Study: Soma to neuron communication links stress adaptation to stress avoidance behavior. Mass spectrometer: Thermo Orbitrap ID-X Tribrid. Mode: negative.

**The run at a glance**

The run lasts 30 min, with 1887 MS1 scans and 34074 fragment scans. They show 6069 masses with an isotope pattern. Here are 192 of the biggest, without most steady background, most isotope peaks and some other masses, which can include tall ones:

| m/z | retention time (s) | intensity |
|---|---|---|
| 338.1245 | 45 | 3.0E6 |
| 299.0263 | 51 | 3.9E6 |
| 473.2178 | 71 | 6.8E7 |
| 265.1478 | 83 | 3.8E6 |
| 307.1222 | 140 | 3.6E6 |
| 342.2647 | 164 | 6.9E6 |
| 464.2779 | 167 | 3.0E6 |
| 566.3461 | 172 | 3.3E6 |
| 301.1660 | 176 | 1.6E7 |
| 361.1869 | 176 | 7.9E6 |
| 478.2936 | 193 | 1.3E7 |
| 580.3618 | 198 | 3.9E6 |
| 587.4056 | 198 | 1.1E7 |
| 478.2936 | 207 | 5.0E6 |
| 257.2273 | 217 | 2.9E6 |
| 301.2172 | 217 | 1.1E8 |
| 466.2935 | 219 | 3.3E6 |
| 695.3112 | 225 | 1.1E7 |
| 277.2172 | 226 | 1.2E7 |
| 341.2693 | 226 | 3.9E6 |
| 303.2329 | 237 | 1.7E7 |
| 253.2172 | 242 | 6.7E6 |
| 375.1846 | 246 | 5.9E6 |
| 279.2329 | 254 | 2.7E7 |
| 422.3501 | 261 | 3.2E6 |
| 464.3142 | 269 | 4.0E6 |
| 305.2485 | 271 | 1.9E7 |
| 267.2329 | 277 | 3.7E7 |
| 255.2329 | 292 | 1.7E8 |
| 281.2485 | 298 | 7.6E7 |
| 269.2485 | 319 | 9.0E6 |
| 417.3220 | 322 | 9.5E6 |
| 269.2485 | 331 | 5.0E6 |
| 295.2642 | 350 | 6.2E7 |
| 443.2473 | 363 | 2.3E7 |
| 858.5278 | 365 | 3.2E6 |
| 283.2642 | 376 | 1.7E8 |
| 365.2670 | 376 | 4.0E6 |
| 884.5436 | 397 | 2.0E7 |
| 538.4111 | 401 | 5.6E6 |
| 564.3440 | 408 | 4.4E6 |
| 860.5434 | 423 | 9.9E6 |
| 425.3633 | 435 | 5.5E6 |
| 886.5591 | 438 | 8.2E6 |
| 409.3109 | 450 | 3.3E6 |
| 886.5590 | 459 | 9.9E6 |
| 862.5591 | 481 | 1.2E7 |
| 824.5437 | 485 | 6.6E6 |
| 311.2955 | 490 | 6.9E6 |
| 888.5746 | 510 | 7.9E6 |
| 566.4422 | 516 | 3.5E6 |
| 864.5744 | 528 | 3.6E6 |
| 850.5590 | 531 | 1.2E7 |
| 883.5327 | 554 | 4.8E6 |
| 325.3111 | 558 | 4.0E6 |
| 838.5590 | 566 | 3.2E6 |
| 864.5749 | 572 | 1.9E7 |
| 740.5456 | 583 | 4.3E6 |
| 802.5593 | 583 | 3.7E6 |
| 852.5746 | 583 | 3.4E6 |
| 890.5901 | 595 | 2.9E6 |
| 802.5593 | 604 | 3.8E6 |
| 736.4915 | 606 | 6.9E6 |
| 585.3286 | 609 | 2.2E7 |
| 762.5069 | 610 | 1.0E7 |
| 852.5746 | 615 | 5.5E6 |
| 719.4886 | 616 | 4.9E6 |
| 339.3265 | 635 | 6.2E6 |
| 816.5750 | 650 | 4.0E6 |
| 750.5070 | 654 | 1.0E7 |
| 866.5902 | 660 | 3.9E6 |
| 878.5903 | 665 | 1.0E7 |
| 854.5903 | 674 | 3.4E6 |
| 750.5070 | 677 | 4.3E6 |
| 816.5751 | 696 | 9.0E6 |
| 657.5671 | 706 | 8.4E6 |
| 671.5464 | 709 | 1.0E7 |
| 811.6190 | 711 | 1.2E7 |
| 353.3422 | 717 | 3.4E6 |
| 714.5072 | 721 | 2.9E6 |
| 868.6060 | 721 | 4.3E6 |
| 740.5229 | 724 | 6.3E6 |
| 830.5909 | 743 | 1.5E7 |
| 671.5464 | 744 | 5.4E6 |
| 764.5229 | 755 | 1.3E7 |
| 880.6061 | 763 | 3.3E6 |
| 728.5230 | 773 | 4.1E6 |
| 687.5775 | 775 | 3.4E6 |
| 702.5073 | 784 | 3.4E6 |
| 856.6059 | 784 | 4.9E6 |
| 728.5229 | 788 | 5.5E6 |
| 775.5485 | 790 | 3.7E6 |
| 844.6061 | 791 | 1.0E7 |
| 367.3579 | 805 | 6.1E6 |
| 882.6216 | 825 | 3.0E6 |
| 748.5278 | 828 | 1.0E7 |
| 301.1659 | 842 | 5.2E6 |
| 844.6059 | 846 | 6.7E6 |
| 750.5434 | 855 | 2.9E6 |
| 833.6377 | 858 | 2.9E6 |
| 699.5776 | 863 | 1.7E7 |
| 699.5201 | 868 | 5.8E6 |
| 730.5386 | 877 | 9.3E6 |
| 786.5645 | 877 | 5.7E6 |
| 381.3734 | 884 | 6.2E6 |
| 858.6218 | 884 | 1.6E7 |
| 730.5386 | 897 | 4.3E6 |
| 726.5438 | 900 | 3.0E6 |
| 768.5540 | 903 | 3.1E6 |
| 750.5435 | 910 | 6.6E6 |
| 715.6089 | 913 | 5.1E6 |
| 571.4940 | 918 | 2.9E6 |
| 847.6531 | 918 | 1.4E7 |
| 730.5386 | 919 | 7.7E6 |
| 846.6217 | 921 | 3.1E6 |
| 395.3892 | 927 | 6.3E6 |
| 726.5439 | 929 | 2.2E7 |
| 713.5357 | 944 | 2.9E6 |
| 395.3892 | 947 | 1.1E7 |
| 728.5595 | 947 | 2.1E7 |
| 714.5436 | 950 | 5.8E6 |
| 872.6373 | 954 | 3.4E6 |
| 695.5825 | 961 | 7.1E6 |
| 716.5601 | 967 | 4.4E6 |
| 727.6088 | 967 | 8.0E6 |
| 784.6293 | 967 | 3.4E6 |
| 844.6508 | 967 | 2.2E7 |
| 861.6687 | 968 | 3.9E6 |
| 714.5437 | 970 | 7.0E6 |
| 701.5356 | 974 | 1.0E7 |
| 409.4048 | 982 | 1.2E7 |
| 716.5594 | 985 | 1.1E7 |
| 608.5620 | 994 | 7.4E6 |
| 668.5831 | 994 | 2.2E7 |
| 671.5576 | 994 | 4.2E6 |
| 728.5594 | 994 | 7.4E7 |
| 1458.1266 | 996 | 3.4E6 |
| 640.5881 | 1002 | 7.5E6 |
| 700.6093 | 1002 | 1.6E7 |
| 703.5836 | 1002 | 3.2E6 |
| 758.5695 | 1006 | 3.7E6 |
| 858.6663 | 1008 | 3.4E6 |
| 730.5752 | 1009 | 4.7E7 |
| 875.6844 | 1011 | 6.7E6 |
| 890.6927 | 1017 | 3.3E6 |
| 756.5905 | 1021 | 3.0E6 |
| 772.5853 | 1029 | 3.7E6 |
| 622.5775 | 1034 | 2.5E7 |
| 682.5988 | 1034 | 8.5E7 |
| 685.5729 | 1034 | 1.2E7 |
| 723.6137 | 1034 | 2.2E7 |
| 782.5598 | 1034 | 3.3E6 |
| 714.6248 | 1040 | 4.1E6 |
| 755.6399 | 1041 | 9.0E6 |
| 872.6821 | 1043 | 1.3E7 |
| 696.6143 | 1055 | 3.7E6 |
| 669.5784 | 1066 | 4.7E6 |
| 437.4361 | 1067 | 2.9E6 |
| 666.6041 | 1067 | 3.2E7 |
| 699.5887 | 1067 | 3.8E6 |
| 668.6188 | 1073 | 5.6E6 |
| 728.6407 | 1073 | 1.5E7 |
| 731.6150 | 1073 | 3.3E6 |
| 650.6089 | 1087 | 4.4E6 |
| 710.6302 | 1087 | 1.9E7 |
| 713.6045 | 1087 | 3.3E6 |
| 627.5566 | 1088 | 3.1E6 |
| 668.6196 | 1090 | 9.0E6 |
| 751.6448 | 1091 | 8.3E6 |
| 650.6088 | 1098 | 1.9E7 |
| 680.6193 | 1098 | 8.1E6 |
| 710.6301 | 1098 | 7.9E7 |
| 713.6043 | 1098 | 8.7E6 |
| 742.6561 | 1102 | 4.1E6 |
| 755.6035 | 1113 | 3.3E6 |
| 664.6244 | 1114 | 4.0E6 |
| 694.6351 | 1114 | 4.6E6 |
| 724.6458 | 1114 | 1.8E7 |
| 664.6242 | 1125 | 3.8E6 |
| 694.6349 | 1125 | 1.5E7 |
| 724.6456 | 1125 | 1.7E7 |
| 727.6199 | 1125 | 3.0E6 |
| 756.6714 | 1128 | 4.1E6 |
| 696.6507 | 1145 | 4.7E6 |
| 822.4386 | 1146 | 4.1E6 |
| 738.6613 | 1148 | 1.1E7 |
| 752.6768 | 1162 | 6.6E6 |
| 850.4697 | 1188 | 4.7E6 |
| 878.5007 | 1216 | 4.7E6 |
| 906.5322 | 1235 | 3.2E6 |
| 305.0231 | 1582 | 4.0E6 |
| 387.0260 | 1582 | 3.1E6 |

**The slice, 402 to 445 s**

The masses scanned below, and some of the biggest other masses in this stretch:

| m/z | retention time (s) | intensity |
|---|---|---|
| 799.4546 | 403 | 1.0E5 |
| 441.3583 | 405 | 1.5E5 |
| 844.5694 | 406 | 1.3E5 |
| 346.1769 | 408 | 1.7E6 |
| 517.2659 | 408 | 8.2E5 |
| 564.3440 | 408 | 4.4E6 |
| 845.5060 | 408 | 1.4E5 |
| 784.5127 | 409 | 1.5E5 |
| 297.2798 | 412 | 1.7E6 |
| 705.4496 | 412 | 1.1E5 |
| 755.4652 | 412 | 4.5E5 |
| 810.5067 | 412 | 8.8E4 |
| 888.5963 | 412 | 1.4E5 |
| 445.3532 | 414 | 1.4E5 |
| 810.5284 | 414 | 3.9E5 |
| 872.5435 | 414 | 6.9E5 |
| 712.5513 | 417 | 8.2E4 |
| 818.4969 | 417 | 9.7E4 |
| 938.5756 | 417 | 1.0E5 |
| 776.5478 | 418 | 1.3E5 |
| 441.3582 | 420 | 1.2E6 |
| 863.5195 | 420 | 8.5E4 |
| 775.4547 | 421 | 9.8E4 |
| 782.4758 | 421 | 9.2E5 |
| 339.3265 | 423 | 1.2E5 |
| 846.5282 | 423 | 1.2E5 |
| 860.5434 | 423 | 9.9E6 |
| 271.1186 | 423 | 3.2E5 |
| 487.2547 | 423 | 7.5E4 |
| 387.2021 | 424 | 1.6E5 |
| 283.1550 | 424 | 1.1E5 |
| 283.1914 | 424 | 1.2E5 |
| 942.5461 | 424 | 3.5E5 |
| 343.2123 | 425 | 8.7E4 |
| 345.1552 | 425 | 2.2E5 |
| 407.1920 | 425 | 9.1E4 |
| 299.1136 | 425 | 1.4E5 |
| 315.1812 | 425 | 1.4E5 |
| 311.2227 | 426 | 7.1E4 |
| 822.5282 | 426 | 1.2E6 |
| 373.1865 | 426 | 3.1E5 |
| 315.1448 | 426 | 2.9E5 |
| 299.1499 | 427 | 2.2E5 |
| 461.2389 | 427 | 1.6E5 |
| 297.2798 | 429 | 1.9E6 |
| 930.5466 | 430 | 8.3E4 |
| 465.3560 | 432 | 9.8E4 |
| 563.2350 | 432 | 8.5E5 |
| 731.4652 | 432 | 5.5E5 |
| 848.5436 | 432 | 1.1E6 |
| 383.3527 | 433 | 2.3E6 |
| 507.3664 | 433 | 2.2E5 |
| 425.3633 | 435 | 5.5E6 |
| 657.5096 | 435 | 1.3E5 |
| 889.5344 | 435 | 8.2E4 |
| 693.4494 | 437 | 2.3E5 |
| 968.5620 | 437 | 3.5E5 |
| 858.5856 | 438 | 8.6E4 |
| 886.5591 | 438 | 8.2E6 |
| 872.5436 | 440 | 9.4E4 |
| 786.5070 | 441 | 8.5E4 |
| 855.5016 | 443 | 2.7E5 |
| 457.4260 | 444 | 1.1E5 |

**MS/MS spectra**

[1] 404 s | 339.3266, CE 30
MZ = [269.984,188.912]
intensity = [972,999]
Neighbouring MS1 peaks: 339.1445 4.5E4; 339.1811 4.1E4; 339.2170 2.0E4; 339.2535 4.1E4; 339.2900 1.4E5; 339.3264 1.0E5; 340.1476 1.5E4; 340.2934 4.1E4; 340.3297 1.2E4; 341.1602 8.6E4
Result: Best ion formula, uncertain: C22H43O2-. A better scan would help confirm this. The spectrum may be mixed.

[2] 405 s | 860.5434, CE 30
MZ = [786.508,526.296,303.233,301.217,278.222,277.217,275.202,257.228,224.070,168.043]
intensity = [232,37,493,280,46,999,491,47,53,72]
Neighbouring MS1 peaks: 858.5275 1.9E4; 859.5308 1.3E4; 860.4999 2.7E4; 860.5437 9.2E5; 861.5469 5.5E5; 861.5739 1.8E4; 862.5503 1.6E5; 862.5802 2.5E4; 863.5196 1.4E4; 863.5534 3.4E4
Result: [M+CH3COO]- of PC 38:8, C46H76NO8P (rule-based lipid annotation).

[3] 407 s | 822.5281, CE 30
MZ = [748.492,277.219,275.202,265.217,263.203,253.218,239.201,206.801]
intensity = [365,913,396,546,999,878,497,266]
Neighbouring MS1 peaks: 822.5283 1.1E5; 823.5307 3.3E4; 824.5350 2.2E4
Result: PC 35:6, C43H74NO8P, [M+CH3COO]-; phosphatidylcholine by its class-specific fragments. Only the total of carbons and double bonds is known.

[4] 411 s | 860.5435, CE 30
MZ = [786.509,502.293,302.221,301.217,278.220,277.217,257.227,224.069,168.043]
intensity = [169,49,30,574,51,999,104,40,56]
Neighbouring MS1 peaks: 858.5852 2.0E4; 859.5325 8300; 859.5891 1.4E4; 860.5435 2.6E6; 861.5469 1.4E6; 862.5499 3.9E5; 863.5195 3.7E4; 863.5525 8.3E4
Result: [M+CH3COO]- of PC 18:3_20:5, C46H76NO8P (rule-based lipid annotation). Chain lengths come from the fragments; sn-positions and double-bond positions are open.

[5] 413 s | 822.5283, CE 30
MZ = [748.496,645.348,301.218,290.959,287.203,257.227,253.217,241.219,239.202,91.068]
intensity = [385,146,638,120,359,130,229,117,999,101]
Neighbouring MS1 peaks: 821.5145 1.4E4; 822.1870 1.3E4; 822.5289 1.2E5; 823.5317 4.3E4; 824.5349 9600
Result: Lipid: PC 35:6 (C43H74NO8P, [M+CH3COO]-).

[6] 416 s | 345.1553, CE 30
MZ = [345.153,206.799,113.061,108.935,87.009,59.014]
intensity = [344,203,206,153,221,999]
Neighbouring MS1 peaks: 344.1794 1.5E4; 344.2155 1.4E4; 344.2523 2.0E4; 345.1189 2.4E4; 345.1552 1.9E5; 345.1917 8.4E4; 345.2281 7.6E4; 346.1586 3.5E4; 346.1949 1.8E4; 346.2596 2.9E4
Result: Best ion formula, uncertain: C16H25O8-.

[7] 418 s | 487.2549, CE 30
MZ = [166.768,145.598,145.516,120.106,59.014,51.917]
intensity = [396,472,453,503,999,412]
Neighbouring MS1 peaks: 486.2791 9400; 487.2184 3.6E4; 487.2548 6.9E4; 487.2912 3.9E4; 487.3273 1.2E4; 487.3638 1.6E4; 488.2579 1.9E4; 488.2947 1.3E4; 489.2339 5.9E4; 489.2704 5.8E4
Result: Ion formula C24H39O10-; adduct and structure open. A better scan would help confirm this. Much of the strong signal is not assigned to this ion. The spectrum may be mixed.

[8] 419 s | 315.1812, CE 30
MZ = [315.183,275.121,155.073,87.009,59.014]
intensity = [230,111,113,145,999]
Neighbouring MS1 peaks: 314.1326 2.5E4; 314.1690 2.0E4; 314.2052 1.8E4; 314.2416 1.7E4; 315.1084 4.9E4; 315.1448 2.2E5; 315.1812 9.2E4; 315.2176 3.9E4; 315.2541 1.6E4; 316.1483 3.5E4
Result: Ion formula C16H27O6-; adduct and structure open.

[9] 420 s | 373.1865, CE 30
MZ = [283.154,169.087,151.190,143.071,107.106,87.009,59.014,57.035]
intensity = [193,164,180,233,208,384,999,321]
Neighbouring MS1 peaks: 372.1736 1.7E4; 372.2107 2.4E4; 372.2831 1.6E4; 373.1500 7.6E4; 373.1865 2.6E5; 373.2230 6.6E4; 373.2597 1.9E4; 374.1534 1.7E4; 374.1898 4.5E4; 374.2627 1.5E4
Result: Ion formula C18H29O8-; adduct and structure open.

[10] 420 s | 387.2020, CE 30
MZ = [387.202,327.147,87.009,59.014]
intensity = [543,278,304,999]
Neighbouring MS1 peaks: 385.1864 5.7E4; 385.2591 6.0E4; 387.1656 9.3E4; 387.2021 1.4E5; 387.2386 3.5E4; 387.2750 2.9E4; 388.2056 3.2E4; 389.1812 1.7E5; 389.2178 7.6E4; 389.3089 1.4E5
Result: Ion formula C19H31O8-; adduct and structure open.

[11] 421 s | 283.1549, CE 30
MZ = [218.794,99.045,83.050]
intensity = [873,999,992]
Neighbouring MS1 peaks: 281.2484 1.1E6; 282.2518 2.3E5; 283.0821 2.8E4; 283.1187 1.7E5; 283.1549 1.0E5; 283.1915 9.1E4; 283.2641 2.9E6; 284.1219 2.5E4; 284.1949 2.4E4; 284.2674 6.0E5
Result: Ion formula C15H23O5-; adduct and structure open.

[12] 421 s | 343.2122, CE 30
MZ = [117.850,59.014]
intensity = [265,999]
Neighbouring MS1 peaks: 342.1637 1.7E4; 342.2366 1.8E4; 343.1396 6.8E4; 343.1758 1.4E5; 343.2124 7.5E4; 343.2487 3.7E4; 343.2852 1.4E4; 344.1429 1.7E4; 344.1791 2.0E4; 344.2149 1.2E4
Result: Ion formula C18H31O6-; adduct and structure open. A better scan would help confirm this. The spectrum may be mixed.

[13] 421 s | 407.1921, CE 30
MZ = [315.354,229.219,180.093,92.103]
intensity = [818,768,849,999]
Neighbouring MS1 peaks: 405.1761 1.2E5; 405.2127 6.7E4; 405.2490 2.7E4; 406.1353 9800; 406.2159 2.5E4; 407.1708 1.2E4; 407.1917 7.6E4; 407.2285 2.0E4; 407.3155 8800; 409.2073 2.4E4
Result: Best ion formula, uncertain: C18H31O10-. A better scan would help confirm this. Much of the strong signal is not assigned to this ion.

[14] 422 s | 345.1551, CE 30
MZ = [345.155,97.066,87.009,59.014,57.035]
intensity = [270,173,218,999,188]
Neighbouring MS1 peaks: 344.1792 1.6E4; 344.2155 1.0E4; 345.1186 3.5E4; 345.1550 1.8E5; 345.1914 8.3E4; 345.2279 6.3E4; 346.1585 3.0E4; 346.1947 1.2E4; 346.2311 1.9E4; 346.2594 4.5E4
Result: Best ion formula, uncertain: C16H25O8-. The spectrum may be mixed.

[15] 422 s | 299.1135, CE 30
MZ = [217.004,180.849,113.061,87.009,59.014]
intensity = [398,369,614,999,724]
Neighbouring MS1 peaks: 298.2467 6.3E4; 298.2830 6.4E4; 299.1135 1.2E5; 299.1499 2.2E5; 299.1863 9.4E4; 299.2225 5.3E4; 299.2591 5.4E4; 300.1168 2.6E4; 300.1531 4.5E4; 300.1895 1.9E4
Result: Best ion formula, uncertain: C14H19O7-. The spectrum may be mixed.

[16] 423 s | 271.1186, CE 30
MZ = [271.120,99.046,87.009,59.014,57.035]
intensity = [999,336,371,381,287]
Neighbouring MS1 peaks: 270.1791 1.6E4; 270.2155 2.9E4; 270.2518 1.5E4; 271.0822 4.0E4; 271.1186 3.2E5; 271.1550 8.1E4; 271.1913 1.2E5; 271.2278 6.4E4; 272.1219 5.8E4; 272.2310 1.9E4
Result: Best ion formula, uncertain: C13H19O6-.
Chance of each structure for C13H20O6 [M-H]-:
- 5,5-dihydroxy-6,6-dimethylundecane-2,4,8,10-tetrone, CC(=O)CC(=O)CC(C)(C)C(O)(O)C(=O)CC(C)=O: 0.08
- 3-ethoxy-3-(4-hydroxy-3,5-dimethoxyphenyl)propane-1,2-diol, CCOC(c1cc(OC)c(O)c(OC)c1)C(O)CO: 0.04
- something else: 0.88

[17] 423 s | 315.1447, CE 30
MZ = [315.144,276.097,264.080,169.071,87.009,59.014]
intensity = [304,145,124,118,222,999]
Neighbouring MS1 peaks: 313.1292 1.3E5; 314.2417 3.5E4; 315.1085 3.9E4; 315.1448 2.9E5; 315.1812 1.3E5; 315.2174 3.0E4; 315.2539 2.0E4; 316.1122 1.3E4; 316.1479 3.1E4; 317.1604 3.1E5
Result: Ion formula C15H23O7-; adduct and structure open. A better scan would help confirm this.

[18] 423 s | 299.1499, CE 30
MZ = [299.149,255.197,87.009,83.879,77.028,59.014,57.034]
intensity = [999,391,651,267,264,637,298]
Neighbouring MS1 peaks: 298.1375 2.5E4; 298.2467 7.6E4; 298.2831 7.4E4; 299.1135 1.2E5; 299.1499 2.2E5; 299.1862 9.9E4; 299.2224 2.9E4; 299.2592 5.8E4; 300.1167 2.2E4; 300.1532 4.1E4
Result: Best ion formula, uncertain: C15H23O6-. The spectrum may be mixed.

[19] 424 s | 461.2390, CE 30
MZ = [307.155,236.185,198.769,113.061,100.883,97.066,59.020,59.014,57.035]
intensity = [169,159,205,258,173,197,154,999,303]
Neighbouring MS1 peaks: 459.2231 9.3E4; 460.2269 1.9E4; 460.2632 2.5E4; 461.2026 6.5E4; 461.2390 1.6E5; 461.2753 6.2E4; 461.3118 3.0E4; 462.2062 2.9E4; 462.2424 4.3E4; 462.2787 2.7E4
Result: Best ion formula, uncertain: C22H37O10-.

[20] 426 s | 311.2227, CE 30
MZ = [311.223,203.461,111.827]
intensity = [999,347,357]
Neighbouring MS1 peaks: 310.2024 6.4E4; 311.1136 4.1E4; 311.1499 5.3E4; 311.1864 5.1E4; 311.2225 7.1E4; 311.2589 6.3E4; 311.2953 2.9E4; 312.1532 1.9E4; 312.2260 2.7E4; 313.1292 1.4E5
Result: Ion formula C18H31O4-; adduct and structure open. A better scan would help confirm this. The spectrum may be mixed.

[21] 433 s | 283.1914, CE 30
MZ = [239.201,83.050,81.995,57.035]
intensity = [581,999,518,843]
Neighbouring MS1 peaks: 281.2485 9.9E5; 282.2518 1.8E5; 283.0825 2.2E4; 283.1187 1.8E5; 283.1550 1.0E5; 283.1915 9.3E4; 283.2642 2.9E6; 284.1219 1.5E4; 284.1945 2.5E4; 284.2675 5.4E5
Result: Ion C16H27O4-, likely [M-H]- of C16H28O4; structure open. The spectrum may be mixed.
Chance of each structure for C16H28O4 [M-H]-:
- Koninginin A, CCCCCCC1OC23OC1CCC2C(O)CCC3O: 0.28
- Koninginin C, CCCCCCC1OC23OC1CCC2CC(O)CC3O: 0.06
- 5,6-dihydroxy-16-methyloxacyclohexadec-3-en-2-one, CC1CCCCCCCCCC(O)C(O)C=CC(=O)O1: 0.04
- something else: 0.62

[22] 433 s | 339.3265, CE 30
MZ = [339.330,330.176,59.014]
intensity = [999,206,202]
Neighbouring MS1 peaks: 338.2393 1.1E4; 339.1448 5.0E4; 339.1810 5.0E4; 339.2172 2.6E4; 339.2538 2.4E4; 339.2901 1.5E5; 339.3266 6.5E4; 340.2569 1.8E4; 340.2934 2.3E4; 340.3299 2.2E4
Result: Best ion formula, uncertain: C22H43O2-. A better scan would help confirm this. The spectrum may be mixed.

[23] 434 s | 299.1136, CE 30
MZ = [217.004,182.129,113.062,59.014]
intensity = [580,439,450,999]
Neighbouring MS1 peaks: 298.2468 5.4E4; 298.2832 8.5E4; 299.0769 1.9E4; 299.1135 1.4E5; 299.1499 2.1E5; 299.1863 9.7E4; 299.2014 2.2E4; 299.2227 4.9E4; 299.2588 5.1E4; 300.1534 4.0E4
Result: Best ion formula, uncertain: C14H19O7-. The spectrum may be mixed.

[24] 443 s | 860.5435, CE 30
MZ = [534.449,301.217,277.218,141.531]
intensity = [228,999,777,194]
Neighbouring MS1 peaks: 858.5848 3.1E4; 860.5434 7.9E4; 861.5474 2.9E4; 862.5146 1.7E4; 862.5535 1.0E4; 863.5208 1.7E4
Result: A weak lead: PC 40:8;O2, C48H80NO10P, [M-H]-. A better scan would help confirm this.

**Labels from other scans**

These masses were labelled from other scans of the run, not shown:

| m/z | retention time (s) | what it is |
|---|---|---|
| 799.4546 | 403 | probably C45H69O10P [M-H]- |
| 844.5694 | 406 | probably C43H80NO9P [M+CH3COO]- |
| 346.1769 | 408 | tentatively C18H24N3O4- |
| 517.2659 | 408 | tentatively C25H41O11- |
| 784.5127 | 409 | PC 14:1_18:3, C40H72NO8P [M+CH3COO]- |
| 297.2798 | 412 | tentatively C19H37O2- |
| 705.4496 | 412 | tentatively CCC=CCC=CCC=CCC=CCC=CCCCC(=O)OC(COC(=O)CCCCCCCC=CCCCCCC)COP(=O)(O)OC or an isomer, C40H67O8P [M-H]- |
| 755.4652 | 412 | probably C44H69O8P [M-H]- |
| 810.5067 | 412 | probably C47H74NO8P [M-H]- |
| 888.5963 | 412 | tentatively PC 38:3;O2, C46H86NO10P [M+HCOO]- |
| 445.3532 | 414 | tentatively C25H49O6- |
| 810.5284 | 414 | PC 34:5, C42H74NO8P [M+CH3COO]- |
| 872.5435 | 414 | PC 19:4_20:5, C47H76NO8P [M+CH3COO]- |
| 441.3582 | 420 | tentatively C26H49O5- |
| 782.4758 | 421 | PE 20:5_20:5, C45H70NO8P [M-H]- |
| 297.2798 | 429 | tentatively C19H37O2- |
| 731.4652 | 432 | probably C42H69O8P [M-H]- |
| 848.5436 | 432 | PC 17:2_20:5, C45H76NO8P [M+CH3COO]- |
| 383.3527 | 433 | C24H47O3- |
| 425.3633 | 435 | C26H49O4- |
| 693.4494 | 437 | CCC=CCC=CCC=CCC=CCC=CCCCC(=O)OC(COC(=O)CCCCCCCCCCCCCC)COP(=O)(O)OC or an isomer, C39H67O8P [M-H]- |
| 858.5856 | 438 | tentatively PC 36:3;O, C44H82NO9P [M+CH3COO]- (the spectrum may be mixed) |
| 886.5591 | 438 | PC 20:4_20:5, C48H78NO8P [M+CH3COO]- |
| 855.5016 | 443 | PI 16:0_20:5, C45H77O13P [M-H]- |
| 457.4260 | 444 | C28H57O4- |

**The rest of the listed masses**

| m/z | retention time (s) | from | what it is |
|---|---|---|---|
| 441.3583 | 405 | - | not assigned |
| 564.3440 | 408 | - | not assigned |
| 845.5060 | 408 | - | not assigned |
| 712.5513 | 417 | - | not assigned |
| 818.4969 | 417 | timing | probably [M-H+HCOONa]- of the molecule that gives 810.5284 (PC 34:5) |
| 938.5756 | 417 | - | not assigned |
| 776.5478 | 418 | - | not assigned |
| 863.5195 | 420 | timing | probably [M+NO3]- of the molecule that gives 860.5434 (PC 38:8) |
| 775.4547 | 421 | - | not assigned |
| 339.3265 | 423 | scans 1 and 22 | tentatively C22H43O2- (the spectrum may be mixed) |
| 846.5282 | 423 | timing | probably [M+HCOO]- of the molecule that gives 860.5434 (PC 38:8) |
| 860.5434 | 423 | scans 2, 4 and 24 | PC 38:8, C46H76NO8P [M+CH3COO]- |
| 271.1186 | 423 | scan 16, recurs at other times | tentatively C13H19O6- (perhaps background, or a peak's tail) |
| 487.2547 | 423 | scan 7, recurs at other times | probably C24H39O10- (the spectrum may be mixed) (perhaps background, or a peak's tail) |
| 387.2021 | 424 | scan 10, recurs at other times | C19H31O8- (perhaps background, or a peak's tail) |
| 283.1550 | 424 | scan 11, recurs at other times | C15H23O5- (perhaps background, or a peak's tail) |
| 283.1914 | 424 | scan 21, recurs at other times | probably C16H28O4 [M-H]- (the spectrum may be mixed) (perhaps background, or a peak's tail) |
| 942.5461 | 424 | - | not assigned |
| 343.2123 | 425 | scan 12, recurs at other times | probably C18H31O6- (the spectrum may be mixed) (perhaps background, or a peak's tail) |
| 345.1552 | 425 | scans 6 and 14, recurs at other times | tentatively C16H25O8- (perhaps background, or a peak's tail) |
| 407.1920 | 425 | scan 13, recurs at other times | tentatively C18H31O10- (the spectrum may be mixed) (perhaps background, or a peak's tail) |
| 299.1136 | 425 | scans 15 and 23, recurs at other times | tentatively C14H19O7- (the spectrum may be mixed) (perhaps background, or a peak's tail) |
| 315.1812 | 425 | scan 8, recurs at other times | C16H27O6- (perhaps background, or a peak's tail) |
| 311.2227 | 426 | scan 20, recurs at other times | probably C18H31O4- (the spectrum may be mixed) (perhaps background, or a peak's tail) |
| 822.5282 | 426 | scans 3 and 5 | PC 35:6, C43H74NO8P [M+CH3COO]- |
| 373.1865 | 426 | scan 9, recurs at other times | C18H29O8- (perhaps background, or a peak's tail) |
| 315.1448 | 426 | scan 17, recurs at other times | probably C15H23O7- (perhaps background, or a peak's tail) |
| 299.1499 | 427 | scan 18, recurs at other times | tentatively C15H23O6- (the spectrum may be mixed) (perhaps background, or a peak's tail) |
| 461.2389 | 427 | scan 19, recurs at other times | tentatively C22H37O10- (perhaps background, or a peak's tail) |
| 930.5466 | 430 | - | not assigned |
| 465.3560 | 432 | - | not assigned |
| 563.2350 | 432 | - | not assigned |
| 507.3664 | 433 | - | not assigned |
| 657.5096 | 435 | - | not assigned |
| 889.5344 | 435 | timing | probably [M+NO3]- of the molecule that gives 886.5591 (PC 20:4_20:5) |
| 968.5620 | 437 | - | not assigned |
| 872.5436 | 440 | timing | probably [M+HCOO]- of the molecule that gives 886.5591 (PC 20:4_20:5) |
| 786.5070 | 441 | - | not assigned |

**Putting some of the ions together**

- At 414 s, 2 masses probably come from one molecule, PC 34:5 (C42H74NO8P): 810.5284 [M+CH3COO]- and 818.4969 [M-H+HCOONa]-.
- At 423 s, 3 masses probably come from one molecule, PC 38:8 (C46H76NO8P): 860.5434 [M+CH3COO]-, 846.5282 [M+HCOO]- and 863.5195 [M+NO3]-.
- At 438 s, 3 masses probably come from one molecule, PC 20:4_20:5 (C48H78NO8P): 886.5591 [M+CH3COO]-, 872.5436 [M+HCOO]- and 889.5344 [M+NO3]-.